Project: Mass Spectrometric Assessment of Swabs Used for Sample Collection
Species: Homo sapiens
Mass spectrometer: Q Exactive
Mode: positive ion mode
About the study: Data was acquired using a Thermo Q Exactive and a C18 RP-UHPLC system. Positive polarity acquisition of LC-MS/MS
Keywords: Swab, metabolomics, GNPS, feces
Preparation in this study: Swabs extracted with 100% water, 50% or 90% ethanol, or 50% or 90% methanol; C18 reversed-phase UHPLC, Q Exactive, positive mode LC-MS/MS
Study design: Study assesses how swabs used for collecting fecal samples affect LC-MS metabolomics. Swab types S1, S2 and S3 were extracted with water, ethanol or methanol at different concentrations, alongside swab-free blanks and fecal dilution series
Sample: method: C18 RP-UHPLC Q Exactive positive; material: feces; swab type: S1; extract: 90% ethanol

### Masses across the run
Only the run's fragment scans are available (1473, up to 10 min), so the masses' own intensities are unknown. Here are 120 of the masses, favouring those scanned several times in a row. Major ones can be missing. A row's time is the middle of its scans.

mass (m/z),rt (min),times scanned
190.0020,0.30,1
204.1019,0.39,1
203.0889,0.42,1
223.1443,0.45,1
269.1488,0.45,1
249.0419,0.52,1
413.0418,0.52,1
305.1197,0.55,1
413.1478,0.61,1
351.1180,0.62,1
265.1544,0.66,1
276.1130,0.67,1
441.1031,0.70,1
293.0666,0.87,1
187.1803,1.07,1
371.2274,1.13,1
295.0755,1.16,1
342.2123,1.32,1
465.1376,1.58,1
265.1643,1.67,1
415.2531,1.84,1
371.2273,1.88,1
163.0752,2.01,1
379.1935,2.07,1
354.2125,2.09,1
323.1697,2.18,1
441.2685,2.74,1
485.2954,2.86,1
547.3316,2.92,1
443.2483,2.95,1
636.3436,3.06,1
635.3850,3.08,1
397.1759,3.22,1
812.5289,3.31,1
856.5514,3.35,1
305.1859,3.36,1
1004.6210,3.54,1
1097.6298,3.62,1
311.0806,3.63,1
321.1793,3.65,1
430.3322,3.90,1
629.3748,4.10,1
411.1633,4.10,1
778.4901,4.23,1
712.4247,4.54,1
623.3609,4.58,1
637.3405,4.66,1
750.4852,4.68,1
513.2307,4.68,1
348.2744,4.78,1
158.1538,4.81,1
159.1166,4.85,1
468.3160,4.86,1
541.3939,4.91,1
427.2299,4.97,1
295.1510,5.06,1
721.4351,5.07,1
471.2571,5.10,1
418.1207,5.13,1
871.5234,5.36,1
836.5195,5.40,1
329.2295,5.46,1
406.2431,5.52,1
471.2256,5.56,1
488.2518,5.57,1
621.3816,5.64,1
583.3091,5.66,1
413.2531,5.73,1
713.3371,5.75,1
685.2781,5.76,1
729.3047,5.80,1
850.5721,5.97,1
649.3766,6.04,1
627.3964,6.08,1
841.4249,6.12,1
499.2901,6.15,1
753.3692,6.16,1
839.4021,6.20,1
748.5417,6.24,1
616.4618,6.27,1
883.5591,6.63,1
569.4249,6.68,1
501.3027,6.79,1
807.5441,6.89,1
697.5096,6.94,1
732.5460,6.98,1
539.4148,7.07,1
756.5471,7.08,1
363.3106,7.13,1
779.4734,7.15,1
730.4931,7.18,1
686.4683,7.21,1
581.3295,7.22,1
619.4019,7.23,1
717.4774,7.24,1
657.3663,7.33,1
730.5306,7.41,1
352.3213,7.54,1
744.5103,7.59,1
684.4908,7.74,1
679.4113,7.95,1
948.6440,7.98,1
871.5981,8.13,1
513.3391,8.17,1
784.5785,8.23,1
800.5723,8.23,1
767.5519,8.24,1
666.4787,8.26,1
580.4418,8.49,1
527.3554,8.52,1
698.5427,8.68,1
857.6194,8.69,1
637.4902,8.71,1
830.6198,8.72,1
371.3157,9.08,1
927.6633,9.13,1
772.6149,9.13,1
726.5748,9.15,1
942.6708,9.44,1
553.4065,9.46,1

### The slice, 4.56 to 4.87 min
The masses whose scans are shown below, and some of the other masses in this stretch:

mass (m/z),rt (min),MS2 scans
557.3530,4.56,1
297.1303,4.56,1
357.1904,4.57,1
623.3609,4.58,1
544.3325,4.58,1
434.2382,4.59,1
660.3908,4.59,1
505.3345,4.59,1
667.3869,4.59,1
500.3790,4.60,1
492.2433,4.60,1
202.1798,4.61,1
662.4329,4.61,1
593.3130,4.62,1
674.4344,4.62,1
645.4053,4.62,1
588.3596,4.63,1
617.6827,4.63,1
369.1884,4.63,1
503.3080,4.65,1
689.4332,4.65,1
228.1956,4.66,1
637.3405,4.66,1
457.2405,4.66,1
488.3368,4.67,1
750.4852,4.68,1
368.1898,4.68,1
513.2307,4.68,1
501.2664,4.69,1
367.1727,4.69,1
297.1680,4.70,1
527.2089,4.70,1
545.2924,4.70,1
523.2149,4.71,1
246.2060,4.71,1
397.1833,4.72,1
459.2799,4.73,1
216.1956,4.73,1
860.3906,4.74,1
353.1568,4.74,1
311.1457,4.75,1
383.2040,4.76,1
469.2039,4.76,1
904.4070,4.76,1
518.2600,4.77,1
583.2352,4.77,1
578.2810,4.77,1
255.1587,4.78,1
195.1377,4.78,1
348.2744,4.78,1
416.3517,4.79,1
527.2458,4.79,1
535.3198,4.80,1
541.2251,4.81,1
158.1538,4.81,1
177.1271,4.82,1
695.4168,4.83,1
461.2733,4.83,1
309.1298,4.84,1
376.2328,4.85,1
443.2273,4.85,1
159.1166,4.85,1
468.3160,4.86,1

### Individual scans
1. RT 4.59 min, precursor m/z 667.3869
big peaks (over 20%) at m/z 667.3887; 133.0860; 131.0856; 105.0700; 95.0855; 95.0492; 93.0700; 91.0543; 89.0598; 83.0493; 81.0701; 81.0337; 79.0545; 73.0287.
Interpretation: [M+Na]+ of C30H60O14; best candidate, uncertain: CCCCCC(=O)OCCOCCOCCOCCOCCOCCOCCOCCOCCOCCOCCOCCO. This ion alone may not settle the call.
Peaks: m/z 667.3887 precursor; m/z 131.0856 C10H11+; m/z 105.0700 C8H9+; m/z 95.0855 C7H11+; m/z 95.0492 C6H7O+; m/z 93.0700 C7H9+; m/z 91.0543 C7H7+; m/z 89.0598 C4H9O2+; m/z 83.0493 C5H7O+; m/z 81.0701 C6H9+; m/z 81.0337 C5H5O+; m/z 79.0545 C6H7+; m/z 73.0287 C3H5O2+

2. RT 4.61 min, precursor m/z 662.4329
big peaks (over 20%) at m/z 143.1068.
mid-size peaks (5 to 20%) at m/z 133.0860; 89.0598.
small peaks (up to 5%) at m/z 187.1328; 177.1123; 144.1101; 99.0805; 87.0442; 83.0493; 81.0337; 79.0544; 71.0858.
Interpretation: Comes out with scan 1, and the two masses fit one molecule, C30H60O14, as [M+Na]+ there and [M+NH4]+ here. [M+NH4]+ of C30H60O14, probably CCCCCC(=O)OCCOCCOCCOCCOCCOCCOCCOCCOCCOCCOCCOCCO. Class: Fatty Acyls.
Ranked candidates for C30H60O14 [M+NH4]+: 74% CCCCCC(=O)OCCOCCOCCOCCOCCOCCOCCOCCOCCOCCOCCOCCO; 26% not listed
Peaks: m/z 143.1068 C8H15O2+ from *CCOC(=O)CCCCC; m/z 89.0598 C4H9O2+ from *CCOCCO; m/z 81.0337 C5H5O+

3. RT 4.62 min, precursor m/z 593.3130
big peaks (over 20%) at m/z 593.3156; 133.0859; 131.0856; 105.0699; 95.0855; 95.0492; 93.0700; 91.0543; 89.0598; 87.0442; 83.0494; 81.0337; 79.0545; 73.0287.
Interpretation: C26H50NaO13+; most likely C26H50O13 as [M+Na]+. No structure assigned. This ion alone may not settle the call.
Peaks: m/z 593.3156 precursor; m/z 131.0856 C10H11+; m/z 105.0699 C8H9+; m/z 95.0855 C7H11+; m/z 95.0492 C6H7O+; m/z 93.0700 C7H9+; m/z 91.0543 C7H7+; m/z 89.0598 C4H9O2+; m/z 87.0442 C4H7O2+; m/z 83.0494 C5H7O+; m/z 81.0337 C5H5O+; m/z 79.0545 C6H7+; m/z 73.0287 C3H5O2+

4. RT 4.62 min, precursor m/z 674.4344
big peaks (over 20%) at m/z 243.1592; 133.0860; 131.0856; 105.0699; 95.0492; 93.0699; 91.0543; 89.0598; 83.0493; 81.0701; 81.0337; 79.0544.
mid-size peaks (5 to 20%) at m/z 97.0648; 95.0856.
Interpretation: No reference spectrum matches. Tentative formulas, best first: C35H61N3NaO8+, score 0.18; C33H66NNaO9P+, score 0.09. Small ions: 131.0856 C10H11+, 105.0699 C8H9+, 97.0648 C6H9O+, 95.0856 C7H11+, 95.0492 C6H7O+, 93.0699 C7H9+, 91.0543 C7H7+, 89.0598 C4H9O2+, 83.0493 C5H7O+, 81.0701 C6H9+, 81.0337 C5H5O+, 79.0544 C6H7+. Commonly read as 91.0543 (benzyl or tropylium), 89.0598 (polyethylene glycol unit), though other structures fit.

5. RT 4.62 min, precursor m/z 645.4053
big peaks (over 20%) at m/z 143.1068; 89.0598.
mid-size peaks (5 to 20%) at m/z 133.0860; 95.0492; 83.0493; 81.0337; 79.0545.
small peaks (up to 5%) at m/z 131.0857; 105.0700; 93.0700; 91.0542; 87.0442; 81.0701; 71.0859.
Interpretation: Appears at about the same time as scan 2, and together they fit one molecule, C30H60O14, as [M+NH4]+ there and [M+H]+ here. That would make the ion C30H61O14+.
Ranked candidates for C30H60O14 [M+H]+: 43% CCCCCC(=O)OCCOCCOCCOCCOCCOCCOCCOCCOCCOCCOCCOCCO; 57% not listed
Peaks: m/z 143.1068 C8H15O2+; m/z 131.0857 C10H11+; m/z 105.0700 C8H9+; m/z 95.0492 C6H7O+; m/z 93.0700 C7H9+; m/z 91.0542 C7H7+; m/z 89.0598 C4H9O2+; m/z 87.0442 C4H7O2+; m/z 83.0493 C5H7O+; m/z 81.0701 C6H9+; m/z 81.0337 C5H5O+; m/z 79.0545 C6H7+

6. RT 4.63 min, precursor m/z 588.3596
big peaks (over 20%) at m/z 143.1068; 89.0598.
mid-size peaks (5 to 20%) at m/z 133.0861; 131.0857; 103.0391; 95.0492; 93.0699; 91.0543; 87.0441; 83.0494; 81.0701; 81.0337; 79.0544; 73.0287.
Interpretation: Elutes with scan 3, and together they fit one molecule, C26H50O13, as [M+Na]+ there and [M+NH4]+ here. Tentatively CCCCCC(=O)OCCOCCOCCOCCOCCOCCOCCOCCOCCOCC(=O)O or a related isomer (C26H50O13, [M+NH4]+).
Ranked candidates for C26H50O13 [M+NH4]+: 29% CCCCCC(=O)OCCOCCOCCOCCOCCOCCOCCOCCOCCOCC(=O)O; 71% not listed
Peaks: m/z 143.1068 C8H15O2+; m/z 131.0857 C10H11+; m/z 103.0391 C4H7O3+; m/z 95.0492 C6H7O+; m/z 93.0699 C7H9+; m/z 91.0543 C7H7+; m/z 89.0598 C4H9O2+; m/z 87.0441 C4H7O2+; m/z 83.0494 C5H7O+; m/z 81.0701 C6H9+; m/z 81.0337 C5H5O+; m/z 79.0544 C6H7+; m/z 73.0287 C3H5O2+

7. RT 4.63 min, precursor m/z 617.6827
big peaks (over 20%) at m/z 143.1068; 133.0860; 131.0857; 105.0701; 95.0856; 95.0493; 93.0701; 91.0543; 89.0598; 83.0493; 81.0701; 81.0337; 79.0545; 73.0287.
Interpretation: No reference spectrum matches. No confident formula. Small ions: 143.1068 C8H15O2+, 131.0857 C10H11+, 105.0701 C8H9+, 95.0856 C7H11+, 95.0493 C6H7O+, 93.0701 C7H9+, 91.0543 C7H7+, 89.0598 C4H9O2+, 83.0493 C5H7O+, 81.0701 C6H9+, 81.0337 C5H5O+, 79.0545 C6H7+, 73.0287 C3H5O2+. Commonly read as 91.0543 (benzyl or tropylium), 89.0598 (polyethylene glycol unit), though other structures fit.

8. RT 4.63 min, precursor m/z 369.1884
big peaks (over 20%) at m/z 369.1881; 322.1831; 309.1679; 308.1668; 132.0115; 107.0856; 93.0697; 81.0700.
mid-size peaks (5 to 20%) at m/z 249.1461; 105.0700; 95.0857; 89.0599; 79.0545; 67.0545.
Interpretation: C17H30NaO7+; most likely C17H30O7 as [M+Na]+. No structure assigned. A better scan would help confirm this.
Peaks: m/z 369.1881 precursor; m/z 309.1679 C15H26NaO5+; m/z 249.1461 C13H22NaO3+; m/z 107.0856 C8H11+; m/z 105.0700 C8H9+; m/z 95.0857 C7H11+; m/z 93.0697 C7H9+; m/z 89.0599 C4H9O2+; m/z 81.0700 C6H9+; m/z 79.0545 C6H7+; m/z 67.0545 C5H7+

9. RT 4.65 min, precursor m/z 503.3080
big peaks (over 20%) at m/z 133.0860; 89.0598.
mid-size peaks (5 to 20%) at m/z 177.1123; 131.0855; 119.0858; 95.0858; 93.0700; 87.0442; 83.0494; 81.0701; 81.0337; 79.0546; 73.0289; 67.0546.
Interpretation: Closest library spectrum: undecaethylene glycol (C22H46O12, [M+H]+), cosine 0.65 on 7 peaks; too weak to name it. No confident formula. Small ions: 131.0855 C10H11+, 119.0858 C9H11+, 95.0858 C7H11+, 93.0700 C7H9+, 89.0598 C4H9O2+, 87.0442 C4H7O2+, 83.0494 C5H7O+, 81.0701 C6H9+, 81.0337 C5H5O+, 79.0546 C6H7+, 73.0289 C3H5O2+, 67.0546 C5H7+. Commonly read as 89.0598 (polyethylene glycol unit), though other structures fit.

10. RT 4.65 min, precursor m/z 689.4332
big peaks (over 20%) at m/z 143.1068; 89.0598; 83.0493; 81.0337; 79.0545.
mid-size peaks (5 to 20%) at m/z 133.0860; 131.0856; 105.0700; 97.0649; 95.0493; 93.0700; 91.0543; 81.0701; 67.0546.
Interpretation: Best ion formula, uncertain: C32H65O15+. This ion alone may not settle the call.
Peaks: m/z 143.1068 C8H15O2+; m/z 131.0856 C10H11+; m/z 105.0700 C8H9+; m/z 97.0649 C6H9O+; m/z 95.0493 C6H7O+; m/z 93.0700 C7H9+; m/z 91.0543 C7H7+; m/z 89.0598 C4H9O2+; m/z 83.0493 C5H7O+; m/z 81.0701 C6H9+; m/z 81.0337 C5H5O+; m/z 79.0545 C6H7+; m/z 67.0546 C5H7+

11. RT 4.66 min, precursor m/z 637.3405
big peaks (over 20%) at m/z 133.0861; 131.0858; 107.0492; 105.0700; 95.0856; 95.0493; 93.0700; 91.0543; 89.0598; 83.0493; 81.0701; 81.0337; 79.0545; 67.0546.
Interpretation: C28H54NaO14+; most likely C28H54O14 as [M+Na]+. No structure assigned. This ion alone may not settle the call.
Peaks: m/z 131.0858 C10H11+; m/z 107.0492 C7H7O+; m/z 105.0700 C8H9+; m/z 95.0856 C7H11+; m/z 95.0493 C6H7O+; m/z 93.0700 C7H9+; m/z 91.0543 C7H7+; m/z 89.0598 C4H9O2+; m/z 83.0493 C5H7O+; m/z 81.0701 C6H9+; m/z 81.0337 C5H5O+; m/z 79.0545 C6H7+; m/z 67.0546 C5H7+

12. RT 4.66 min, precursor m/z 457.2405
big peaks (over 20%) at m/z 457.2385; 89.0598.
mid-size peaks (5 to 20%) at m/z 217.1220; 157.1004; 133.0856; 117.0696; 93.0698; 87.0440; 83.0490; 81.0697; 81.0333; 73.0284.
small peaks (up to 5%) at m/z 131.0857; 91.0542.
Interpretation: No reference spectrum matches. Tentative formulas, best first: C21H38NaO9+, score 0.35. Small ions: 131.0857 C10H11+, 117.0696 C9H9+, 93.0698 C7H9+, 91.0542 C7H7+, 89.0598 C4H9O2+, 87.0440 C4H7O2+, 83.0490 C5H7O+, 81.0697 C6H9+, 81.0333 C5H5O+, 73.0284 C3H5O2+. Commonly read as 91.0542 (benzyl or tropylium), 89.0598 (polyethylene glycol unit), though other structures fit.

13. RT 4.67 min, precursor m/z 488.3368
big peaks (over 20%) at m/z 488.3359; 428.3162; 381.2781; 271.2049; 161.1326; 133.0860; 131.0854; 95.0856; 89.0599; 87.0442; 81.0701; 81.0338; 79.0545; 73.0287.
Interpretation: Best ion formula, uncertain: C29H46NO5+.
Peaks: m/z 488.3359 precursor; m/z 428.3162 C27H42NO3+; m/z 381.2781 C26H37O2+; m/z 271.2049 C19H27O+; m/z 161.1326 C12H17+; m/z 131.0854 C10H11+; m/z 95.0856 C7H11+; m/z 87.0442 C4H7O2+; m/z 81.0701 C6H9+; m/z 81.0338 C5H5O+; m/z 79.0545 C6H7+; m/z 73.0287 C3H5O2+

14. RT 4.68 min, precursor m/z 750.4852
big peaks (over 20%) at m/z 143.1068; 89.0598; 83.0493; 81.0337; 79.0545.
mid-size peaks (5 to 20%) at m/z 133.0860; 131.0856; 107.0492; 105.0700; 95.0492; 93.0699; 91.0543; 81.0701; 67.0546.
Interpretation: C34H72NO16+; most likely C34H68O16 as [M+NH4]+. No structure assigned. A better scan would help confirm this.
Ranked candidates for C34H68O16 [M+NH4]+: 14% CCCCCC(=O)OCCOCCOCCOCCOCCOCCOCCOCCOCCOCCOCCOCCOCCOCCO (in silico); 86% not listed
Peaks: m/z 143.1068 C8H15O2+; m/z 131.0856 C10H11+; m/z 107.0492 C7H7O+; m/z 105.0700 C8H9+; m/z 95.0492 C6H7O+; m/z 93.0699 C7H9+; m/z 91.0543 C7H7+; m/z 89.0598 C4H9O2+; m/z 83.0493 C5H7O+; m/z 81.0701 C6H9+; m/z 81.0337 C5H5O+; m/z 79.0545 C6H7+; m/z 67.0546 C5H7+

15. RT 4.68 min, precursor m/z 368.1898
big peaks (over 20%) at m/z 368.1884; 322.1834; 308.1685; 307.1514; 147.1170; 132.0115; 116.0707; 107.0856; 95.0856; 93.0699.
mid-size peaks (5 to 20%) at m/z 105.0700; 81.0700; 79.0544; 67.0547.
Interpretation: C19H30NO4S+; most likely C19H29NO4S as [M+H]+. No structure assigned.
Peaks: m/z 368.1884 precursor; m/z 322.1834 C18H28NO2S+; m/z 308.1685 C17H26NO2S+; m/z 147.1170 C11H15+; m/z 132.0115 C4H6NO2S+; m/z 116.0707 C5H10NO2+; m/z 107.0856 C8H11+; m/z 105.0700 C8H9+; m/z 95.0856 C7H11+; m/z 93.0699 C7H9+; m/z 81.0700 C6H9+; m/z 79.0544 C6H7+; m/z 67.0547 C5H7+

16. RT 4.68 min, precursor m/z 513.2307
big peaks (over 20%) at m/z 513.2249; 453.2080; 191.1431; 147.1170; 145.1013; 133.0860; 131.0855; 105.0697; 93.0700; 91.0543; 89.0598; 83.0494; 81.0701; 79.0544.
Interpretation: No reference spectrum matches. No confident formula. Small ions: 147.1170 C11H15+, 145.1013 C11H13+, 131.0855 C10H11+, 105.0697 C8H9+, 93.0700 C7H9+, 91.0543 C7H7+, 89.0598 C4H9O2+, 83.0494 C5H7O+, 81.0701 C6H9+, 79.0544 C6H7+. Commonly read as 91.0543 (benzyl or tropylium), 89.0598 (polyethylene glycol unit), though other structures fit.

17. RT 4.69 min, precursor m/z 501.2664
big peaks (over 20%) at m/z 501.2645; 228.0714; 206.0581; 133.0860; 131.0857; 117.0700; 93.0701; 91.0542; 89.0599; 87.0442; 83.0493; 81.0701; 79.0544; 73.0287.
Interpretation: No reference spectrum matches. No confident formula. Small ions: 131.0857 C10H11+, 117.0700 C9H9+, 93.0701 C7H9+, 91.0542 C7H7+, 89.0599 C4H9O2+, 87.0442 C4H7O2+, 83.0493 C5H7O+, 81.0701 C6H9+, 79.0544 C6H7+, 73.0287 C3H5O2+. Commonly read as 91.0542 (benzyl or tropylium), 89.0599 (polyethylene glycol unit), though other structures fit.

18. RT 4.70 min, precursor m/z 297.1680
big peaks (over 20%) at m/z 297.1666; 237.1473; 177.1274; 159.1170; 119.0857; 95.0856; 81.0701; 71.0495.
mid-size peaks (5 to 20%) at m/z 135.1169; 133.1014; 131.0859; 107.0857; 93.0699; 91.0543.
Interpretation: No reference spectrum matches. No confident formula. Precursor loses C2H4O2 to 237.1473. Small ions: 159.1170 C12H15+, 135.1169 C10H15+, 131.0859 C10H11+, 119.0857 C9H11+, 107.0857 C8H11+, 95.0856 C7H11+, 93.0699 C7H9+, 91.0543 C7H7+, 81.0701 C6H9+, 71.0495 C4H7O+. Commonly read as 91.0543 (benzyl or tropylium), though other structures fit.

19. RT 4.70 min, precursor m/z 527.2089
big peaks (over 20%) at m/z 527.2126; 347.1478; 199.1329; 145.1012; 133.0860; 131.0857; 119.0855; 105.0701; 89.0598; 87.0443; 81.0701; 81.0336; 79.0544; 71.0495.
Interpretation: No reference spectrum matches. Tentative formulas, best first: C29H35O7S+, score 0.38; C20H35N2O14+, score 0.31; C23H36NaO12+, score 0.27. Small ions: 145.1012 C11H13+, 131.0857 C10H11+, 119.0855 C9H11+, 105.0701 C8H9+, 89.0598 C4H9O2+, 87.0443 C4H7O2+, 81.0701 C6H9+, 81.0336 C5H5O+, 79.0544 C6H7+, 71.0495 C4H7O+. Commonly read as 89.0598 (polyethylene glycol unit), though other structures fit.

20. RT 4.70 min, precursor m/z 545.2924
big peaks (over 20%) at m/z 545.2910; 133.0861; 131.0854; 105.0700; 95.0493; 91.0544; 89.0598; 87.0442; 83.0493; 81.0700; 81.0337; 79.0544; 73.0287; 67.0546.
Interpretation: C25H46NaO11+; most likely C25H46O11 as [M+Na]+. No structure assigned. This ion alone may not settle the call.
Peaks: m/z 545.2910 precursor; m/z 131.0854 C10H11+; m/z 105.0700 C8H9+; m/z 95.0493 C6H7O+; m/z 91.0544 C7H7+; m/z 89.0598 C4H9O2+; m/z 87.0442 C4H7O2+; m/z 83.0493 C5H7O+; m/z 81.0700 C6H9+; m/z 81.0337 C5H5O+; m/z 79.0544 C6H7+; m/z 73.0287 C3H5O2+; m/z 67.0546 C5H7+

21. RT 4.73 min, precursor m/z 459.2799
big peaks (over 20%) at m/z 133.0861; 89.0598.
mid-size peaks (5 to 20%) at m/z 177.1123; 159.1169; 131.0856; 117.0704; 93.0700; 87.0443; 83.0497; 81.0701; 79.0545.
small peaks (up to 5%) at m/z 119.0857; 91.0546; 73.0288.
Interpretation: [M+H]+ of C20H42O11; probably decaethylene glycol, OCCOCCOCCOCCOCCOCCOCCOCCOCCOCCO or a near isomer. Class: Organooxygen compounds.
Ranked candidates for C20H42O11 [M+H]+: 43% decaethylene glycol, OCCOCCOCCOCCOCCOCCOCCOCCOCCOCCO; 57% not listed
Peaks: m/z 159.1169 C12H15+; m/z 131.0856 C10H11+; m/z 117.0704 C9H9+; m/z 93.0700 C7H9+; m/z 89.0598 C4H9O2+; m/z 87.0443 C4H7O2+; m/z 83.0497 C5H7O+; m/z 81.0701 C6H9+; m/z 79.0545 C6H7+; m/z 73.0288 C3H5O2+

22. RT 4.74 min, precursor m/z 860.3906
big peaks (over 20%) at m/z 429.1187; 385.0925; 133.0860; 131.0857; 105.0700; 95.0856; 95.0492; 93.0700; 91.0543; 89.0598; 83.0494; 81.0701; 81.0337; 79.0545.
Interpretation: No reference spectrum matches. No confident formula. Small ions: 131.0857 C10H11+, 105.0700 C8H9+, 95.0856 C7H11+, 95.0492 C6H7O+, 93.0700 C7H9+, 91.0543 C7H7+, 89.0598 C4H9O2+, 83.0494 C5H7O+, 81.0701 C6H9+, 81.0337 C5H5O+, 79.0545 C6H7+. Commonly read as 91.0543 (benzyl or tropylium), 89.0598 (polyethylene glycol unit), though other structures fit.

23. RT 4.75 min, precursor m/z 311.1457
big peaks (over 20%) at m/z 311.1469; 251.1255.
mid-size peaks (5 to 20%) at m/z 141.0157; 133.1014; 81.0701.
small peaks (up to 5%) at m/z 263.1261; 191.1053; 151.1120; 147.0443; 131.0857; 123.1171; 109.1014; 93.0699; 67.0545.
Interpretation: Best ion formula, uncertain: C14H24NaO6+.
Peaks: m/z 311.1469 precursor; m/z 263.1261 C13H20NaO4+; m/z 251.1255 C12H20NaO4+; m/z 191.1053 C10H16NaO2+; m/z 151.1120 C10H15O+; m/z 147.0443 C9H7O2+; m/z 141.0157 C4H6NaO4+; m/z 131.0857 C10H11+; m/z 123.1171 C9H15+; m/z 109.1014 C8H13+; m/z 93.0699 C7H9+; m/z 81.0701 C6H9+; m/z 67.0545 C5H7+

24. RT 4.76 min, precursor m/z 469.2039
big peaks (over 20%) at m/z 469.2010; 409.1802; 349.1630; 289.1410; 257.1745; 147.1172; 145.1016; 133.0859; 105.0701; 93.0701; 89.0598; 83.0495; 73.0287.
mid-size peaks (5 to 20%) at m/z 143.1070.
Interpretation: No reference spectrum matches. Tentative formulas, best first: C21H34NaO10+, score 0.29. Precursor loses C6H12O6 to 289.1410. Small ions: 147.1172 C11H15+, 145.1016 C11H13+, 143.1070 C8H15O2+, 105.0701 C8H9+, 93.0701 C7H9+, 89.0598 C4H9O2+, 83.0495 C5H7O+, 73.0287 C3H5O2+. Commonly read as 89.0598 (polyethylene glycol unit), though other structures fit.

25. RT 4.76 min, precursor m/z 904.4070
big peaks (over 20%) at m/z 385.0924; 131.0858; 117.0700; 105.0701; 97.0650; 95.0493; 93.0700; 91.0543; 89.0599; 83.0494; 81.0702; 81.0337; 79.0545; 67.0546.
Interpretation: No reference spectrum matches. No confident formula. Small ions: 131.0858 C10H11+, 117.0700 C9H9+, 105.0701 C8H9+, 97.0650 C6H9O+, 95.0493 C6H7O+, 93.0700 C7H9+, 91.0543 C7H7+, 89.0599 C4H9O2+, 83.0494 C5H7O+, 81.0702 C6H9+, 81.0337 C5H5O+, 79.0545 C6H7+, 67.0546 C5H7+. Commonly read as 91.0543 (benzyl or tropylium), 89.0599 (polyethylene glycol unit), though other structures fit.

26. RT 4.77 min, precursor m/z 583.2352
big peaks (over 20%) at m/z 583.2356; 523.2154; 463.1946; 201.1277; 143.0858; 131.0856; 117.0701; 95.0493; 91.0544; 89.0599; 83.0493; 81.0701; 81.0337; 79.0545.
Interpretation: Best ion formula, uncertain: C26H40NaO13+.
Peaks: m/z 583.2356 precursor; m/z 523.2154 C24H36NaO11+; m/z 463.1946 C22H32NaO9+; m/z 201.1277 C14H17O+; m/z 143.0858 C11H11+; m/z 131.0856 C10H11+; m/z 117.0701 C9H9+; m/z 95.0493 C6H7O+; m/z 91.0544 C7H7+; m/z 89.0599 C4H9O2+; m/z 83.0493 C5H7O+; m/z 81.0701 C6H9+; m/z 81.0337 C5H5O+; m/z 79.0545 C6H7+

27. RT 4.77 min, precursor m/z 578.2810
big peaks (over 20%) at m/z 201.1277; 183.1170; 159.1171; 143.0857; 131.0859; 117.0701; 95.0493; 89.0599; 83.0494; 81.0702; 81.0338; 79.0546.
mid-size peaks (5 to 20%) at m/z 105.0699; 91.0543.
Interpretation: C26H44NO13+; most likely C26H40O13 as [M+NH4]+. No structure assigned.
Peaks: m/z 201.1277 C14H17O+; m/z 183.1170 C14H15+; m/z 159.1171 C12H15+; m/z 143.0857 C11H11+; m/z 131.0859 C10H11+; m/z 117.0701 C9H9+; m/z 105.0699 C8H9+; m/z 95.0493 C6H7O+; m/z 91.0543 C7H7+; m/z 89.0599 C4H9O2+; m/z 83.0494 C5H7O+; m/z 81.0702 C6H9+; m/z 81.0338 C5H5O+; m/z 79.0546 C6H7+

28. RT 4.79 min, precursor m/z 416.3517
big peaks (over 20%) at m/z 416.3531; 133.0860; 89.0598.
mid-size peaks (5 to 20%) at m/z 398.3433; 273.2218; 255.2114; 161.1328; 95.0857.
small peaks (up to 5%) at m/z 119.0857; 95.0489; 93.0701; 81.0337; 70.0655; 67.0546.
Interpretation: Tentatively Tomatidine, CC1CCC2(NC1)OC1CC3C4CCC5CC(O)CCC5(C)C4CCC3(C)C1C2C or a related isomer (C27H45NO2, [M+H]+).
Ranked candidates for C27H45NO2 [M+H]+: 21% Tomatidine, CC1CCC2(NC1)OC1CC3C4CCC5CC(O)CCC5(C)C4CCC3(C)C1C2C; 4% C=C(CN)CCC1OC2CC3C4CCC5CC(O)CCC5(C)C4CCC3(C)C2C1C; 75% not listed
Peaks: m/z 416.3531 precursor; m/z 398.3433 C27H44NO+; m/z 273.2218 C19H29O+; m/z 255.2114 C19H27+; m/z 161.1328 C12H17+; m/z 119.0857 C9H11+; m/z 95.0857 C7H11+; m/z 95.0489 C6H7O+; m/z 93.0701 C7H9+; m/z 81.0337 C5H5O+; m/z 70.0655 C4H8N+; m/z 67.0546 C5H7+

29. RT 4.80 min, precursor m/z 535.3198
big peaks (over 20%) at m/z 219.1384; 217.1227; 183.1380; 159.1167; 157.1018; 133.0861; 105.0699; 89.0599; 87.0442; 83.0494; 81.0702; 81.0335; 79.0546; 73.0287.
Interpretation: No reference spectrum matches. No confident formula. Small ions: 159.1167 C12H15+, 157.1018 C12H13+, 105.0699 C8H9+, 89.0599 C4H9O2+, 87.0442 C4H7O2+, 83.0494 C5H7O+, 81.0702 C6H9+, 81.0335 C5H5O+, 79.0546 C6H7+, 73.0287 C3H5O2+. Commonly read as 89.0599 (polyethylene glycol unit), though other structures fit.

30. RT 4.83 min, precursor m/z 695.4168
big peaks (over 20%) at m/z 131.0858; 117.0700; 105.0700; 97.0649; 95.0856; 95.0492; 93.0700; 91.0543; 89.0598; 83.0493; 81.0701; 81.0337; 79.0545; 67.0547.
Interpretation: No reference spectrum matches. Tentative formulas, best first: C41H59O9+, score 0.13. Small ions: 131.0858 C10H11+, 117.0700 C9H9+, 105.0700 C8H9+, 97.0649 C6H9O+, 95.0856 C7H11+, 95.0492 C6H7O+, 93.0700 C7H9+, 91.0543 C7H7+, 89.0598 C4H9O2+, 83.0493 C5H7O+, 81.0701 C6H9+, 81.0337 C5H5O+, 79.0545 C6H7+, 67.0547 C5H7+. Commonly read as 91.0543 (benzyl or tropylium), 89.0598 (polyethylene glycol unit), though other structures fit.

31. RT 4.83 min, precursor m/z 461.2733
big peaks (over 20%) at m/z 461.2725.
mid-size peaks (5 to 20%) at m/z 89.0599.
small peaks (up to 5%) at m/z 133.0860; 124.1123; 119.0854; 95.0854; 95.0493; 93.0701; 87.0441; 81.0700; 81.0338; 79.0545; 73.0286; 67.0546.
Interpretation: C21H42NaO9+; most likely C21H42O9 as [M+Na]+. No structure assigned. This ion alone may not settle the call.
Peaks: m/z 461.2725 precursor; m/z 119.0854 C9H11+; m/z 95.0854 C7H11+; m/z 95.0493 C6H7O+; m/z 93.0701 C7H9+; m/z 89.0599 C4H9O2+; m/z 87.0441 C4H7O2+; m/z 81.0700 C6H9+; m/z 81.0338 C5H5O+; m/z 79.0545 C6H7+; m/z 73.0286 C3H5O2+; m/z 67.0546 C5H7+

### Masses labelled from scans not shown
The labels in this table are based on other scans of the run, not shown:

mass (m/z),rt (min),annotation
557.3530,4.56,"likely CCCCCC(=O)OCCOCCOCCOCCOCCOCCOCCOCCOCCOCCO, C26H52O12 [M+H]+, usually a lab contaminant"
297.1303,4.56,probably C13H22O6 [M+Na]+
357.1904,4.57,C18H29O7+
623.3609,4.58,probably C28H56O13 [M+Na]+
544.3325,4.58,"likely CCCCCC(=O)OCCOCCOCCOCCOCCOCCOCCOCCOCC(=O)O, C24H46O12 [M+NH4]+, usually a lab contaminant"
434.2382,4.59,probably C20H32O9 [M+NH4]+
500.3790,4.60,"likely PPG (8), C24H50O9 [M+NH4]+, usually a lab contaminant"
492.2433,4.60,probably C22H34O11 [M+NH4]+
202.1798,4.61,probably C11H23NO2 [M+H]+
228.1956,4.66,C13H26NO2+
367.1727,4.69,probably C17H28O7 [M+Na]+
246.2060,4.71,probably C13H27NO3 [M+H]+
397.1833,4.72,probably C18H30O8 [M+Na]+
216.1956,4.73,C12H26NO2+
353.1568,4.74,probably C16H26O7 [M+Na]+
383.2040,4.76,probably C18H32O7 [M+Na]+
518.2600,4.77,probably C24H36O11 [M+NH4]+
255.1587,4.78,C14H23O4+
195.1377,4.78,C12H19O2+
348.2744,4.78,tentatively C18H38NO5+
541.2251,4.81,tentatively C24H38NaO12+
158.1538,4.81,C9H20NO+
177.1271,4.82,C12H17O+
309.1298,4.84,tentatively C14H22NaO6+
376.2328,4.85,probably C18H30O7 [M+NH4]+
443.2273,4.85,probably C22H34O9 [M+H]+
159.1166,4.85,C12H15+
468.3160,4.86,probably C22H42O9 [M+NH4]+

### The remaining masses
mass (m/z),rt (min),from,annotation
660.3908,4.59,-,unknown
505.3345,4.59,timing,"probably [M+Na]+ of the molecule that gives 500.3790 (likely PPG (8)), usually a lab contaminant"
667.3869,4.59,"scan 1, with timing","probably [M+Na]+ of the molecule that gives 662.4329 (C30H60O14), usually a lab contaminant"
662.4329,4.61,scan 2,"likely CCCCCC(=O)OCCOCCOCCOCCOCCOCCOCCOCCOCCOCCOCCOCCO, C30H60O14 [M+NH4]+, usually a lab contaminant"
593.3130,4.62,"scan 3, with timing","probably [M+Na]+ of the molecule that gives 588.3596 (C26H50O13), usually a lab contaminant"
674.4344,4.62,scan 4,unknown
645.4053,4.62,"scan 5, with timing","probably [M+H]+ of the molecule that gives 662.4329 (C30H60O14), usually a lab contaminant"
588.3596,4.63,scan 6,"tentatively CCCCCC(=O)OCCOCCOCCOCCOCCOCCOCCOCCOCCOCC(=O)O or an isomer, C26H50O13 [M+NH4]+, usually a lab contaminant"
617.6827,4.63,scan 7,unknown
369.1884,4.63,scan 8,probably C17H30O7 [M+Na]+
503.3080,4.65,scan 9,unknown
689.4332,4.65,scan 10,tentatively C32H65O15+
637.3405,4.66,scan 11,probably C28H54O14 [M+Na]+
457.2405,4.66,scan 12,unknown
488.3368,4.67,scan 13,tentatively C29H46NO5+
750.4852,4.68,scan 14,probably C34H68O16 [M+NH4]+
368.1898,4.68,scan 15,probably C19H29NO4S [M+H]+
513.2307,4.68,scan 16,unknown
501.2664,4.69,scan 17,unknown
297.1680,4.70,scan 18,unknown
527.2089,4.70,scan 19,unknown
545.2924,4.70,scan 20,probably C25H46O11 [M+Na]+
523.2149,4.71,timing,probably [M+Na]+ of the molecule that gives 518.2600 (C24H36O11)
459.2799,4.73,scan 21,"likely decaethylene glycol or an isomer, C20H42O11 [M+H]+, usually a lab contaminant"
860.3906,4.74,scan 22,unknown
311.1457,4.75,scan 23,tentatively C14H24NaO6+
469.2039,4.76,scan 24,unknown
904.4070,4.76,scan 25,unknown
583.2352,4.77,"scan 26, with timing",probably [M+Na]+ of the molecule that gives 578.2810 (C26H40O13)
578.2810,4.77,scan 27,probably C26H40O13 [M+NH4]+
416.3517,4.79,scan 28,"tentatively Tomatidine or an isomer, C27H45NO2 [M+H]+"
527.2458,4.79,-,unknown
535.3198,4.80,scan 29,unknown
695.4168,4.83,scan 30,unknown
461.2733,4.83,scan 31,probably C21H42O9 [M+Na]+

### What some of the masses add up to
- At 4.60 min, 2 masses probably come from one molecule, likely PPG (8) (C24H50O9), usually a lab contaminant: 500.3790 [M+NH4]+ and 505.3345 [M+Na]+.
- At 4.61 min, 3 masses probably come from one molecule, likely CCCCCC(=O)OCCOCCOCCOCCOCCOCCOCCOCCOCCOCCOCCOCCO (C30H60O14), usually a lab contaminant: 662.4329 [M+NH4]+, 645.4053 [M+H]+ and 667.3869 [M+Na]+.
- At 4.63 min, 2 masses probably come from one molecule, tentatively CCCCCC(=O)OCCOCCOCCOCCOCCOCCOCCOCCOCCOCC(=O)O or an isomer (C26H50O13), usually a lab contaminant: 588.3596 [M+NH4]+ and 593.3130 [M+Na]+.
- At 4.77 min, 2 masses probably come from one molecule, C24H36O11: 518.2600 [M+NH4]+ and 523.2149 [M+Na]+.
- At 4.77 min, 2 masses probably come from one molecule, C26H40O13: 578.2810 [M+NH4]+ and 583.2352 [M+Na]+.